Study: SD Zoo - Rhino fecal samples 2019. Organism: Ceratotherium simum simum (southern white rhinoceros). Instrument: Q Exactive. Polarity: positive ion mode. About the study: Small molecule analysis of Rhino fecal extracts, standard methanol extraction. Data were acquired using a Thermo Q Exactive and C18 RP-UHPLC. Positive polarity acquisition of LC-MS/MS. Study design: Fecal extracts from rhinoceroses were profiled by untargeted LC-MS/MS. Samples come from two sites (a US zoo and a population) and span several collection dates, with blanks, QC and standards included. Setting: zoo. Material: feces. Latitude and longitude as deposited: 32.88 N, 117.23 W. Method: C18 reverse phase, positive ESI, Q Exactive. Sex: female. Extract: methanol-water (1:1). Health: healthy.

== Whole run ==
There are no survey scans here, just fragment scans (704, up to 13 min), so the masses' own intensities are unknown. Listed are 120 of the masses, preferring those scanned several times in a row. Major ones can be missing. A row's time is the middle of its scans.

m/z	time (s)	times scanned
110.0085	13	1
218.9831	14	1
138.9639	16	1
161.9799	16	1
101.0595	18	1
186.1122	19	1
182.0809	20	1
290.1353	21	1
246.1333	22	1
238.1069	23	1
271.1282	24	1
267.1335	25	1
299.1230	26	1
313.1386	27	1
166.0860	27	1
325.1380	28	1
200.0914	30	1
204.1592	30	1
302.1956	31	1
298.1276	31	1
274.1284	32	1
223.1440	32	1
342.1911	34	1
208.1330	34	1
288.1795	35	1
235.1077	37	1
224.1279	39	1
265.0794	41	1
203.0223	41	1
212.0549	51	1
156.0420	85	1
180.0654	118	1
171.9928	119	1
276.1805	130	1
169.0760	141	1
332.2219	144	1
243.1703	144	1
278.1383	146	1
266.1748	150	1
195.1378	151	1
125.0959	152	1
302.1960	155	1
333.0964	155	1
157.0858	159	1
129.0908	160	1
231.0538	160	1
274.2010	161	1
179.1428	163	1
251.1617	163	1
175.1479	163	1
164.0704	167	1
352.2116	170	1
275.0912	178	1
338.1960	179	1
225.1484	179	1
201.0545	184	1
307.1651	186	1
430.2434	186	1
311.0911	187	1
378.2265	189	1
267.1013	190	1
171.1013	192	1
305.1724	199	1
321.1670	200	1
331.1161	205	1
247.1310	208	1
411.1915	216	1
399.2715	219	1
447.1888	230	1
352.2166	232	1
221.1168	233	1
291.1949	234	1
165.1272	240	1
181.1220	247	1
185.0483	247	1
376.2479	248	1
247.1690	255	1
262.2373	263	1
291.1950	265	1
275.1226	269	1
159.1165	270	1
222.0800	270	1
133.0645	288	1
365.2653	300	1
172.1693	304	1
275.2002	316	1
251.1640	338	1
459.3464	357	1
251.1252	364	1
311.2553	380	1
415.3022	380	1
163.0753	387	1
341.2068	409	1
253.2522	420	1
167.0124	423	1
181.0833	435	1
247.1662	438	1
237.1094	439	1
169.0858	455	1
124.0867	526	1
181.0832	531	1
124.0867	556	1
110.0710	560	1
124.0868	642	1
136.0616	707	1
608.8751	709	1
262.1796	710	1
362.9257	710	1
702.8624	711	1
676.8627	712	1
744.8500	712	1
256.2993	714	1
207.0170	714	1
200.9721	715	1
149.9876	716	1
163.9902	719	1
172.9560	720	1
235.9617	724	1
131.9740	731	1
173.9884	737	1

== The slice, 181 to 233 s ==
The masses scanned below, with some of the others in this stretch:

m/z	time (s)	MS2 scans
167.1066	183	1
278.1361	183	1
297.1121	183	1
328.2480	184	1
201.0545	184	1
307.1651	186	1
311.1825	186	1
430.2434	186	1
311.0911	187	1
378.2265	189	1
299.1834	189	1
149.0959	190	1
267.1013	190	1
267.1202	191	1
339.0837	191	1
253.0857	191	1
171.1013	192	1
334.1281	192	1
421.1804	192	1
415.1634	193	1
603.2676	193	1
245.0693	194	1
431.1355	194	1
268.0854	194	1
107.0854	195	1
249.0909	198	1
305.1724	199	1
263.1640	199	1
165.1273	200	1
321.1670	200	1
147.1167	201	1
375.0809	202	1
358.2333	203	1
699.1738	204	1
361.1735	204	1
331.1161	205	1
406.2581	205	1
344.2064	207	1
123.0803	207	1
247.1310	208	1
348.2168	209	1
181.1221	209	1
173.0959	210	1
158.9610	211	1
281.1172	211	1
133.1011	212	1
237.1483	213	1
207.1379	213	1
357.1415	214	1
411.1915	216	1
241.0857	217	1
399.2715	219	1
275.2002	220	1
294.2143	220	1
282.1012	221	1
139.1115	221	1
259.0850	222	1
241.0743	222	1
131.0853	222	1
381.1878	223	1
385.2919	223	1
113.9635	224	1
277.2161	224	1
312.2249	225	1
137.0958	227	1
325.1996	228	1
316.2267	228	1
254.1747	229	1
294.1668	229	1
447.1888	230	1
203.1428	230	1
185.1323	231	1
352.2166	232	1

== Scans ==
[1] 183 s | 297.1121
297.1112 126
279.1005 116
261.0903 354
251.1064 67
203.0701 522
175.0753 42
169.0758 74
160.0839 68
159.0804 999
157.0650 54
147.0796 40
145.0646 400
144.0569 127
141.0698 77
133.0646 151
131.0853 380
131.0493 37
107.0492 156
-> The ion is C18H17O4+. (p = 1.00).
Peak assignments: 297.1112: precursor; 279.1005: C18H15O3+ loss of H2O; 261.0903: C18H13O2+ loss of 2 H2O; 251.1064: C17H15O2+ loss of CH2O2; 203.0701: C12H11O3+ loss of C6H6O; 175.0753: C11H11O2+; 159.0804: C11H11O+; 157.0650: C11H9O+; 147.0796: C10H11O+; 145.0646: C10H9O+; 144.0569: C10H8O+•; 141.0698: C11H9+; 133.0646: C9H9O+; 131.0853: C10H11+; 107.0492: C7H7O+

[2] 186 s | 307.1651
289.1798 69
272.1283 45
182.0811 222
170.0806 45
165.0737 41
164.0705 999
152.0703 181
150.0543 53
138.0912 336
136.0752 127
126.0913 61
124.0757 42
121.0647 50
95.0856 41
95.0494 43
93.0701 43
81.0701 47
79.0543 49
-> Ion formula probably C16H23N2O4+. (p = 0.72).
Peak assignments: 272.1283: C16H18NO3+ loss of H2O + NH3; 182.0811: C9H12NO3+; 170.0806: C8H12NO3+; 164.0705: C9H10NO2+; 152.0703: C8H10NO2+; 150.0543: C8H8NO2+; 138.0912: C8H12NO+; 136.0752: C8H10NO+; 126.0913: C7H12NO+; 124.0757: C7H10NO+; 121.0647: C8H9O+; 95.0856: C7H11+; 95.0494: C6H7O+; 93.0701: C7H9+; 81.0701: C6H9+; 79.0543: C6H7+

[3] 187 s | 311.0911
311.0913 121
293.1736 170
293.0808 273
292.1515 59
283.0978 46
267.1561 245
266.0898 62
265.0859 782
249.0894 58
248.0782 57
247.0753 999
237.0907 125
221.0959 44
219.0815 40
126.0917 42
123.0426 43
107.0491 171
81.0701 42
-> C18H15O5+; most likely C18H14O5 as [M+H]+. No structure assigned. (p = 0.94).
Peak assignments: 311.0913: precursor; 293.0808: C18H13O4+ loss of H2O; 265.0859: C17H13O3+ loss of CH2O2; 247.0753: C17H11O2+ loss of CH2O2 + H2O; 237.0907: C16H13O2+ loss of C2H2O3; 221.0959: C16H13O+ loss of C2H2O4; 107.0491: C7H7O+; 81.0701: C6H9+

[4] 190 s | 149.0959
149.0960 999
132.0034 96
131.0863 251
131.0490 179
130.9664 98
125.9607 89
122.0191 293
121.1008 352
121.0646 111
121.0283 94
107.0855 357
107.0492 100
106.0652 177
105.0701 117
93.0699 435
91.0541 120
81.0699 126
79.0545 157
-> The ion is C10H13O+. (p = 1.00).
Peak assignments: 149.0960: precursor; 131.0863: C10H11+ loss of H2O; 121.1008: C9H13+ loss of CO; 121.0646: C8H9O+ loss of C2H4; 107.0855: C8H11+ loss of C2H2O; 107.0492: C7H7O+ loss of C3H6; 105.0701: C8H9+ loss of C2H4O; 93.0699: C7H9+ loss of C3H4O; 91.0541: C7H7+ loss of C3H6O; 81.0699: C6H9+ loss of C4H4O; 79.0545: C6H7+ loss of C4H6O

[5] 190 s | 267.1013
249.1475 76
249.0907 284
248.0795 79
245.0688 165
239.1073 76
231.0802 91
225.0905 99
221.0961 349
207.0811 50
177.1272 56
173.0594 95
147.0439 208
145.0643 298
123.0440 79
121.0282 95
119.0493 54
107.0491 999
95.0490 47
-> The ion is C17H15O3+. (p = 1.00).
Peak assignments: 249.0907: C17H13O2+ loss of H2O; 239.1073: C16H15O2+ loss of CO; 231.0802: C17H11O+ loss of 2 H2O; 225.0905: C15H13O2+ loss of C2H2O; 221.0961: C16H13O+ loss of CH2O2; 207.0811: C15H11O+ loss of C2H4O2; 173.0594: C11H9O2+ loss of C6H6O; 147.0439: C9H7O2+; 145.0643: C10H9O+; 123.0440: C7H7O2+; 121.0282: C7H5O2+; 119.0493: C8H7O+; 107.0491: C7H7O+; 95.0490: C6H7O+

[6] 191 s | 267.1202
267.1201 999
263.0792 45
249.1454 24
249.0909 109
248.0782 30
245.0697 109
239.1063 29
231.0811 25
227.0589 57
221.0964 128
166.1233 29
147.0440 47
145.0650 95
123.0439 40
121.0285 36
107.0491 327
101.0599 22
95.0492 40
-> The ion is C12H20NaO5+. Another ion of the same compound would help confirm this. (p = 0.94).
Peak assignments: 267.1201: precursor; 147.0440: C9H7O2+; 145.0650: C10H9O+; 123.0439: C7H7O2+; 121.0285: C7H5O2+; 107.0491: C7H7O+; 101.0599: C5H9O2+; 95.0492: C6H7O+

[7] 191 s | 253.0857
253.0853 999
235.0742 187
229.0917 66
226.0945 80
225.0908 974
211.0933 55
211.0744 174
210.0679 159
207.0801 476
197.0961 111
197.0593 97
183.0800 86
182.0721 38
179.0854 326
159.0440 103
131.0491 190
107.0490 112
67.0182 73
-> The ion is C16H13O3+. (p = 1.00).
Peak assignments: 253.0853: precursor; 235.0742: C16H11O2+ loss of H2O; 225.0908: C15H13O2+ loss of CO; 211.0744: C14H11O2+ loss of C2H2O; 210.0679: C14H10O2+•; 207.0801: C15H11O+ loss of CH2O2; 197.0961: C14H13O+ loss of C2O2; 197.0593: C13H9O2+ loss of C3H4O; 183.0800: C13H11O+ loss of C3H2O2; 179.0854: C14H11+ loss of C2H2O3; 159.0440: C10H7O2+ loss of C6H6O; 131.0491: C9H7O+; 107.0490: C7H7O+; 67.0182: C4H3O+

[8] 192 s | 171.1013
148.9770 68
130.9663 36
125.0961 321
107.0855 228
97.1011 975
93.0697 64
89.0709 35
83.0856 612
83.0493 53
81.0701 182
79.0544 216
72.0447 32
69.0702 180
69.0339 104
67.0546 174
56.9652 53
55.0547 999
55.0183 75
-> The ion is C9H15O3+. (p = 1.00). Likely class: Lactones.
Peak assignments: 125.0961: C8H13O+ loss of CH2O2; 107.0855: C8H11+ loss of CH2O2 + H2O; 97.1011: C7H13+ loss of C2H2O3; 93.0697: C7H9+ loss of C2H6O3; 83.0856: C6H11+ loss of C3H4O3; 83.0493: C5H7O+ loss of C4H8O2; 81.0701: C6H9+ loss of C3H6O3; 79.0544: C6H7+ loss of C3H8O3; 69.0702: C5H9+; 69.0339: C4H5O+; 67.0546: C5H7+; 55.0547: C4H7+; 55.0183: C3H3O+

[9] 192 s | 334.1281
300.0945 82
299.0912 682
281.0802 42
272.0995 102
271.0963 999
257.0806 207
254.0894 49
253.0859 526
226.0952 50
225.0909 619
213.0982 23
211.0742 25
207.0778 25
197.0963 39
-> C17H20NO6+; most likely C17H16O6 as [M+NH4]+. No structure assigned. (p = 0.98).
Peak assignments: 299.0912: C17H15O5+ loss of H2O + NH3; 281.0802: C17H13O4+ loss of 2 H2O + NH3; 271.0963: C16H15O4+ loss of CH5NO2; 257.0806: C15H13O4+ loss of C2H7NO2; 253.0859: C16H13O3+; 225.0909: C15H13O2+
Ranked candidates for C17H16O6 [M+NH4]+: O=C(O)Cc1cc(Cc2ccc(O)c(CC(=O)O)c2)ccc1O 0.20; O=C(O)CCc1ccc(O)c(-c2cc(CC(=O)O)ccc2O)c1 (in silico) 0.04; other 0.76

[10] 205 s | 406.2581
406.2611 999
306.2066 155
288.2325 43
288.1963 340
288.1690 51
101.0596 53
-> Formula candidates: C23H36NO5+, score 0.81. Under C23H36NO5+: assigned ions: 306.2066 C18H28NO3+, 288.2325 C19H30NO+, 288.1963 C18H26NO2+, 101.0596 C5H9O2+. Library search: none.

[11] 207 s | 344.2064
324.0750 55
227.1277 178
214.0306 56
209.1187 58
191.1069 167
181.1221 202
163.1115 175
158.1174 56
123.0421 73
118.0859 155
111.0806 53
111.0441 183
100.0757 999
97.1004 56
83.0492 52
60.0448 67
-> C17H30NO6+; most likely C17H29NO6 as [M+H]+. No structure assigned. (p = 0.71).
Peak assignments: 227.1277: C12H19O4+; 181.1221: C11H17O2+; 163.1115: C11H15O+; 158.1174: C8H16NO2+; 118.0859: C5H12NO2+; 111.0806: C7H11O+; 111.0441: C6H7O2+; 100.0757: C5H10NO+; 97.1004: C7H13+; 83.0492: C5H7O+; 60.0448: C2H6NO+

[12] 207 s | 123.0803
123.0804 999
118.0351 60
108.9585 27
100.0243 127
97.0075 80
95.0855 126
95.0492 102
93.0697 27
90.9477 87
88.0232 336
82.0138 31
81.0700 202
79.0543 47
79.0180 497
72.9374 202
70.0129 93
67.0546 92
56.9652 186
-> C8H11O+; most likely C8H10O as [M+H]+. No structure assigned.

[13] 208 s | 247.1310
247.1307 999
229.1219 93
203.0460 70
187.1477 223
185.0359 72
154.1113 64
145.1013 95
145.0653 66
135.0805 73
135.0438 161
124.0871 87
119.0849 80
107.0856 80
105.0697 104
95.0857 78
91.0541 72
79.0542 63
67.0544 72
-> Small ions: 145.1013 C11H13+, 135.0805 C9H11O+, 124.0871 C6H10N3+, 107.0856 C8H11+, 105.0697 C8H9+, 95.0857 C7H11+, 91.0541 C7H7+, 79.0542 C6H7+, 67.0544 C5H7+. Possible markers: 91.0541 (benzyl or tropylium). No formula scored well. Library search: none.

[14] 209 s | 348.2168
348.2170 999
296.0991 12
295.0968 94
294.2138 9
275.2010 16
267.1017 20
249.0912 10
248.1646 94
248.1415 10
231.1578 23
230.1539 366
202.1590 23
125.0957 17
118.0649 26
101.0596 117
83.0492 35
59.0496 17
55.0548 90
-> Ion formula probably C20H30NO4+. (p = 0.89).
Peak assignments: 348.2170: precursor; 275.2010: C18H27O2+ loss of C2H3NO2; 248.1646: C15H22NO2+; 230.1539: C15H20NO+; 202.1590: C14H20N+; 125.0957: C8H13O+; 118.0649: C8H8N+; 101.0596: C5H9O2+; 83.0492: C5H7O+; 59.0496: C3H7O+; 55.0548: C4H7+
Ranked candidates for C20H30NO4 [M]+: O=C(O)CCCCCCCC=Cc1cccc[n+]1CCCCC(=O)O (in silico) 0.13; O=C(O)CCCCCCCC=Cc1ccc[n+](CCCCC(=O)O)c1 (in silico) 0.04; other 0.83

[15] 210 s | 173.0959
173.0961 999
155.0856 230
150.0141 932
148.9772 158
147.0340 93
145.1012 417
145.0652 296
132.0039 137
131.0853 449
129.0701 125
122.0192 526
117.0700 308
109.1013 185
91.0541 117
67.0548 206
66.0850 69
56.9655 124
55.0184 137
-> The ion is C12H13O+. (p = 0.98).
Peak assignments: 173.0961: precursor; 155.0856: C12H11+ loss of H2O; 145.1012: C11H13+ loss of CO; 145.0652: C10H9O+ loss of C2H4; 131.0853: C10H11+ loss of C2H2O; 129.0701: C10H9+ loss of C2H4O; 117.0700: C9H9+ loss of C3H4O; 91.0541: C7H7+ loss of C5H6O; 67.0548: C5H7+; 55.0184: C3H3O+

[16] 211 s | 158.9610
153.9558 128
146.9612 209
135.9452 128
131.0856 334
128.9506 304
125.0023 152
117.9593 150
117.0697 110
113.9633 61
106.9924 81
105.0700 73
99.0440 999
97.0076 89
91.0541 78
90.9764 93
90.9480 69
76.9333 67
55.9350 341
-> Reads as inorganic or metal-containing ion. (p = 0.80)

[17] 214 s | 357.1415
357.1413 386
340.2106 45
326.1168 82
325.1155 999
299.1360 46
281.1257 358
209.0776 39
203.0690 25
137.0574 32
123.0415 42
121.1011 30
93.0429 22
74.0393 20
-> C17H22N2NaO5+; most likely C17H22N2O5 as [M+Na]+. No structure assigned. (p = 0.80). Likely class: Carboxylic acids and derivatives.
Peak assignments: 357.1413: precursor; 325.1155: C16H18N2NaO4+ loss of CH4O; 299.1360: C15H20N2NaO3+ loss of C2H2O2; 281.1257: C15H18N2NaO2+ loss of C2H4O3; 123.0415: C5H8NaO2+

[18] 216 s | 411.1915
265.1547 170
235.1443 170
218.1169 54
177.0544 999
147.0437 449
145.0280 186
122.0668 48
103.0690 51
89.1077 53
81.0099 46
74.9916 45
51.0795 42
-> [M+H]+ of C23H26N2O5, probably COc1cc(C=CC(=O)NCCCCNC(=O)C=Cc2ccc(O)cc2)ccc1O. (p = 0.71). Likely class: Cinnamic acids and derivatives.
Peak assignments: 265.1547: C14H21N2O3+; 235.1443: C13H19N2O2+ from *NCCCCNC(=O)C=Cc1ccc(O)cc1; 218.1169: C13H16NO2+ from *CCCCNC(=O)C=Cc1ccc(O)cc1; 177.0544: C10H9O3+ feruloyl acylium; 147.0437: C9H7O2+ coumaroyl acylium; 145.0280: C9H5O2+; 89.1077: C4H13N2+
Ranked candidates for C23H26N2O5 [M+H]+: COc1cc(C=CC(=O)NCCCCNC(=O)C=Cc2ccc(O)cc2)ccc1O 0.71; Coumaroyl feruloylputrescine, COc1cc(C=CC(=O)N(CCCCN)C(=O)C=Cc2ccc(O)cc2)ccc1O 0.04; other 0.25

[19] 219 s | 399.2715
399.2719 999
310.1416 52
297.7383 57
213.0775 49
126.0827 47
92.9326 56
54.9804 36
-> Ion formula probably C20H40NaO6+. A better scan would help confirm this.

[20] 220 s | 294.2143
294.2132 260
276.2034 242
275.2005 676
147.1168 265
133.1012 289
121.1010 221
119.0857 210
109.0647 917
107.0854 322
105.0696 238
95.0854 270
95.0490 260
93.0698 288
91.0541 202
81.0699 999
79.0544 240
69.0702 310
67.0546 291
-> The ion is C18H29O3+. What was isolated is the M+1 isotope of that ion. (p = 0.98)

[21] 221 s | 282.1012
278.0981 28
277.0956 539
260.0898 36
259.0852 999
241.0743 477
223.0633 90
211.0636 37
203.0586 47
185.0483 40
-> Reads as metal adduct ion. (p = 0.75)

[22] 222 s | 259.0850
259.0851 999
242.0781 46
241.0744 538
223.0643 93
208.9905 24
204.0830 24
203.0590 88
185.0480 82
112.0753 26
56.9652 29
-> Reads as metal adduct ion. (p = 0.90)

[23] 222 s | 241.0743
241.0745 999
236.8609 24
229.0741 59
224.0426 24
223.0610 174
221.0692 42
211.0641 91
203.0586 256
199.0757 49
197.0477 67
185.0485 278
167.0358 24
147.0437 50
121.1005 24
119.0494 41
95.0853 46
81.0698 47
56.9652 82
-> Losses from the precursor: HF to 221.0692, CH2O to 211.0641. Small ions: 95.0853 C7H11+, 81.0698 C6H9+. No formula scored well. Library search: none.

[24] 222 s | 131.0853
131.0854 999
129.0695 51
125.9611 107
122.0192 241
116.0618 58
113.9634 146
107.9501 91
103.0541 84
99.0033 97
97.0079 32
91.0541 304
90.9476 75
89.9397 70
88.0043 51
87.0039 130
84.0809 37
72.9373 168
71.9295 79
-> Losses from the precursor: C2H4 to 103.0541. Small ions: 129.0695 C10H9+, 103.0541 C8H7+, 91.0541 C7H7+. Possible markers: 91.0541 (benzyl or tropylium). No formula scored well. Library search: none.

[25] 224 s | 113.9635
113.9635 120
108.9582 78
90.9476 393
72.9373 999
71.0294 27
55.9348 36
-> Likely iron adduct ion: FeC2H4NO+. (p = 0.97)

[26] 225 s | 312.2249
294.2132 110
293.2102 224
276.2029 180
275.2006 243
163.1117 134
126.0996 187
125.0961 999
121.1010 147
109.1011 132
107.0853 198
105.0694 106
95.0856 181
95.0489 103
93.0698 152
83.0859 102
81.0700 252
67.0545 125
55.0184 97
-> Losses from the precursor: 2 H2O to 276.2029. Small ions: 109.1011 C8H13+, 107.0853 C8H11+, 105.0694 C8H9+, 95.0856 C7H11+, 95.0489 C6H7O+, 93.0698 C7H9+, 83.0859 C6H11+, 81.0700 C6H9+, 67.0545 C5H7+. No formula scored well. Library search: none.

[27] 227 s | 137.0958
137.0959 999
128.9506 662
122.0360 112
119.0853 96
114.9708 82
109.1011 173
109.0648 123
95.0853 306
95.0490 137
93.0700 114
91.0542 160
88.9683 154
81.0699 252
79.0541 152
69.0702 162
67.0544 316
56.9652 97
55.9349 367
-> The ion is C9H13O+. (p = 1.00).
Peak assignments: 137.0959: precursor; 119.0853: C9H11+ loss of H2O; 109.1011: C8H13+ loss of CO; 109.0648: C7H9O+ loss of C2H4; 95.0853: C7H11+ loss of C2H2O; 95.0490: C6H7O+ loss of C3H6; 93.0700: C7H9+ loss of C2H4O; 91.0542: C7H7+ loss of C2H6O; 81.0699: C6H9+ loss of C3H4O; 79.0541: C6H7+ loss of C3H6O; 69.0702: C5H9+ loss of C4H4O; 67.0544: C5H7+ loss of C4H6O

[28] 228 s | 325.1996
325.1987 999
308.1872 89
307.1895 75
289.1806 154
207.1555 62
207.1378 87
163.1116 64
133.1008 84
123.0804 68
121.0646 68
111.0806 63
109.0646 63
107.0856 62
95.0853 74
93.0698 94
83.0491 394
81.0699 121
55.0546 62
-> Losses from the precursor: H2O to 307.1895. Formula candidates: C18H29O5+, score 0.78. Under C18H29O5+: assigned ions: 307.1895 C18H27O4+, 289.1806 C18H25O3+, 207.1378 C13H19O2+, 163.1116 C11H15O+, 133.1008 C10H13+, 123.0804 C8H11O+, 121.0646 C8H9O+, 111.0806 C7H11O+, 109.0646 C7H9O+, 107.0856 C8H11+, 95.0853 C7H11+, 93.0698 C7H9+, 83.0491 C5H7O+, 81.0699 C6H9+, 55.0546 C4H7+. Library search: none. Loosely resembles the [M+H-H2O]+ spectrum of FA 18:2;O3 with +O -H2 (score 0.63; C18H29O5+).

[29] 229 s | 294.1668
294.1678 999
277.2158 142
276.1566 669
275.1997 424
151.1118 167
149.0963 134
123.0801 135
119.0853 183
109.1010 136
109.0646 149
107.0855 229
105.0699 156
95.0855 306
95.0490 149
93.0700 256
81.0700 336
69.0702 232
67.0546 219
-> Losses from the precursor: H2O to 276.1566. Small ions: 151.1118 C10H15O+, 123.0801 C8H11O+, 109.1010 C8H13+, 109.0646 C7H9O+, 107.0855 C8H11+, 95.0855 C7H11+, 95.0490 C6H7O+, 93.0700 C7H9+, 81.0700 C6H9+, 69.0702 C5H9+, 67.0546 C5H7+. No formula scored well. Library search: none.

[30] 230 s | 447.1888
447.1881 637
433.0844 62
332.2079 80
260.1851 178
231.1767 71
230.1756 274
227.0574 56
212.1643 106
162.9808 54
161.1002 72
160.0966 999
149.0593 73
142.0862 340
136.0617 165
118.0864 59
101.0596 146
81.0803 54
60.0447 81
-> Ion formula probably C24H28N2NaO5+. A better scan would help confirm this. (p = 0.81).
Peak assignments: 447.1881: precursor; 227.0574: C14H8N2Na+; 212.1643: C12H22NO2+; 160.0966: C7H14NO3+; 149.0593: C9H9O2+; 142.0862: C7H12NO2+; 118.0864: C5H12NO2+; 101.0596: C5H9O2+; 60.0447: C2H6NO+

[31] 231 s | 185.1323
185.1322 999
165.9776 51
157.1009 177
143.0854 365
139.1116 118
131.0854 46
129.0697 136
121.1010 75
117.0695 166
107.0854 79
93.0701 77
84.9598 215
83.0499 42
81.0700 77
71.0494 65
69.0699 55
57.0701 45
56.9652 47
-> The ion is C14H17+. A better scan would help confirm this. (p = 0.96).
Peak assignments: 185.1322: precursor; 157.1009: C12H13+ loss of C2H4; 143.0854: C11H11+ loss of C3H6; 131.0854: C10H11+ loss of C4H6; 129.0697: C10H9+ loss of C4H8; 121.1010: C9H13+ loss of C5H4; 117.0695: C9H9+ loss of C5H8; 107.0854: C8H11+ loss of C6H6; 93.0701: C7H9+ loss of C7H8; 81.0700: C6H9+; 69.0699: C5H9+; 57.0701: C4H9+
Ranked candidates: Jasminaldehyde, CCCCCC(C=O)=Cc1ccccc1 as [M+H-H2O]+ 0.14; tetradeca-2,8,10-trien-4,6-diyne, CC=CC#CC#CC=CC=CCCC as [M+H]+ 0.09; CCCC=CC=CC#CC#CC(O)CC as [M+H-H2O]+ (in silico) 0.06; other 0.71

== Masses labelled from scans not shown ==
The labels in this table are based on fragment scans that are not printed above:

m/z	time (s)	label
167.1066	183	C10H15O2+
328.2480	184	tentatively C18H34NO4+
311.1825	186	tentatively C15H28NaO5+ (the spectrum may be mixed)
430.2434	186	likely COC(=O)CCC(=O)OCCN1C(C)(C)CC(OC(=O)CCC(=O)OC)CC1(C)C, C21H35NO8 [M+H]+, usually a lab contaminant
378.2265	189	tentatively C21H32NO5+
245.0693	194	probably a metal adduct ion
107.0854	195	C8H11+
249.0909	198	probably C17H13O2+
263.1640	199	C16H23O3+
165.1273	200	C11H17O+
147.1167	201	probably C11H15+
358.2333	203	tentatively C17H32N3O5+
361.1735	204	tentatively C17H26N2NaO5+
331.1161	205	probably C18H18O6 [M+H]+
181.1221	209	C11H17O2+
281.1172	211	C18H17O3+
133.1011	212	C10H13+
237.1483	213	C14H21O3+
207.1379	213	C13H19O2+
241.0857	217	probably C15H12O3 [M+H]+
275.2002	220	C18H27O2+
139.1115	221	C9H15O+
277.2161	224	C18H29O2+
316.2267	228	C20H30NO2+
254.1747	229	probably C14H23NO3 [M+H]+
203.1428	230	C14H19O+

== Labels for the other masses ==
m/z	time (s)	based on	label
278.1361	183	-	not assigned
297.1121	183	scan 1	C18H17O4+
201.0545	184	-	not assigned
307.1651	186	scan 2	tentatively C16H23N2O4+
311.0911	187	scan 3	probably C18H14O5 [M+H]+
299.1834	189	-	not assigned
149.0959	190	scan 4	C10H13O+
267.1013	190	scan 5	C17H15O3+
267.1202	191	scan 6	probably C12H20NaO5+
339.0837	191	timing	probably [M+Na]+ of the molecule that gives 334.1281 (C17H16O6)
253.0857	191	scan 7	C16H13O3+
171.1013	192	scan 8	C9H15O3+
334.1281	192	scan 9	probably C17H16O6 [M+NH4]+
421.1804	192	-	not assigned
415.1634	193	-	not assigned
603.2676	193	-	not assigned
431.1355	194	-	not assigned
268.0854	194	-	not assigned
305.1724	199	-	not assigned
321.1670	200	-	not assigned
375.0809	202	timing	probably [M+2Na-H]+ of the molecule that gives 331.1161 (C18H18O6)
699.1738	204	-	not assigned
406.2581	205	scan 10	not assigned
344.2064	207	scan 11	probably C17H29NO6 [M+H]+
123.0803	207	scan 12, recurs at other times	probably C8H10O [M+H]+ (perhaps background, or a peak's tail)
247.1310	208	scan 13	not assigned
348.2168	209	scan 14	tentatively C20H30NO4+
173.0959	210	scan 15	C12H13O+
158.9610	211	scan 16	probably an inorganic or metal-containing ion
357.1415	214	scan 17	probably C17H22N2O5 [M+Na]+
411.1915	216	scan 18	likely COc1cc(C=CC(=O)NCCCCNC(=O)C=Cc2ccc(O)cc2)ccc1O, C23H26N2O5 [M+H]+
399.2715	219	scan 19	tentatively C20H40NaO6+
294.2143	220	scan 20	perhaps an isotope peak of C18H29O3+
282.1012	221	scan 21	probably a metal adduct ion
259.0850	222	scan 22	probably a metal adduct ion
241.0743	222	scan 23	not assigned
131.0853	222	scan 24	not assigned
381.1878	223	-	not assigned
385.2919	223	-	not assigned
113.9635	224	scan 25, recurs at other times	probably an iron adduct ion (perhaps background, or a peak's tail)
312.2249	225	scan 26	not assigned
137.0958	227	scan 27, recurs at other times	C9H13O+ (perhaps background, or a peak's tail)
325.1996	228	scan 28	not assigned
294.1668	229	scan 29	not assigned
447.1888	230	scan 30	tentatively C24H28N2NaO5+
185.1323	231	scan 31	probably C14H17+
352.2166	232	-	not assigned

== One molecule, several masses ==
- At 192 s, 2 masses probably come from one molecule, C17H16O6: 334.1281 [M+NH4]+ and 339.0837 [M+Na]+.
- At 205 s, 2 masses probably come from one molecule, C18H18O6: 331.1161 [M+H]+ and 375.0809 [M+2Na-H]+.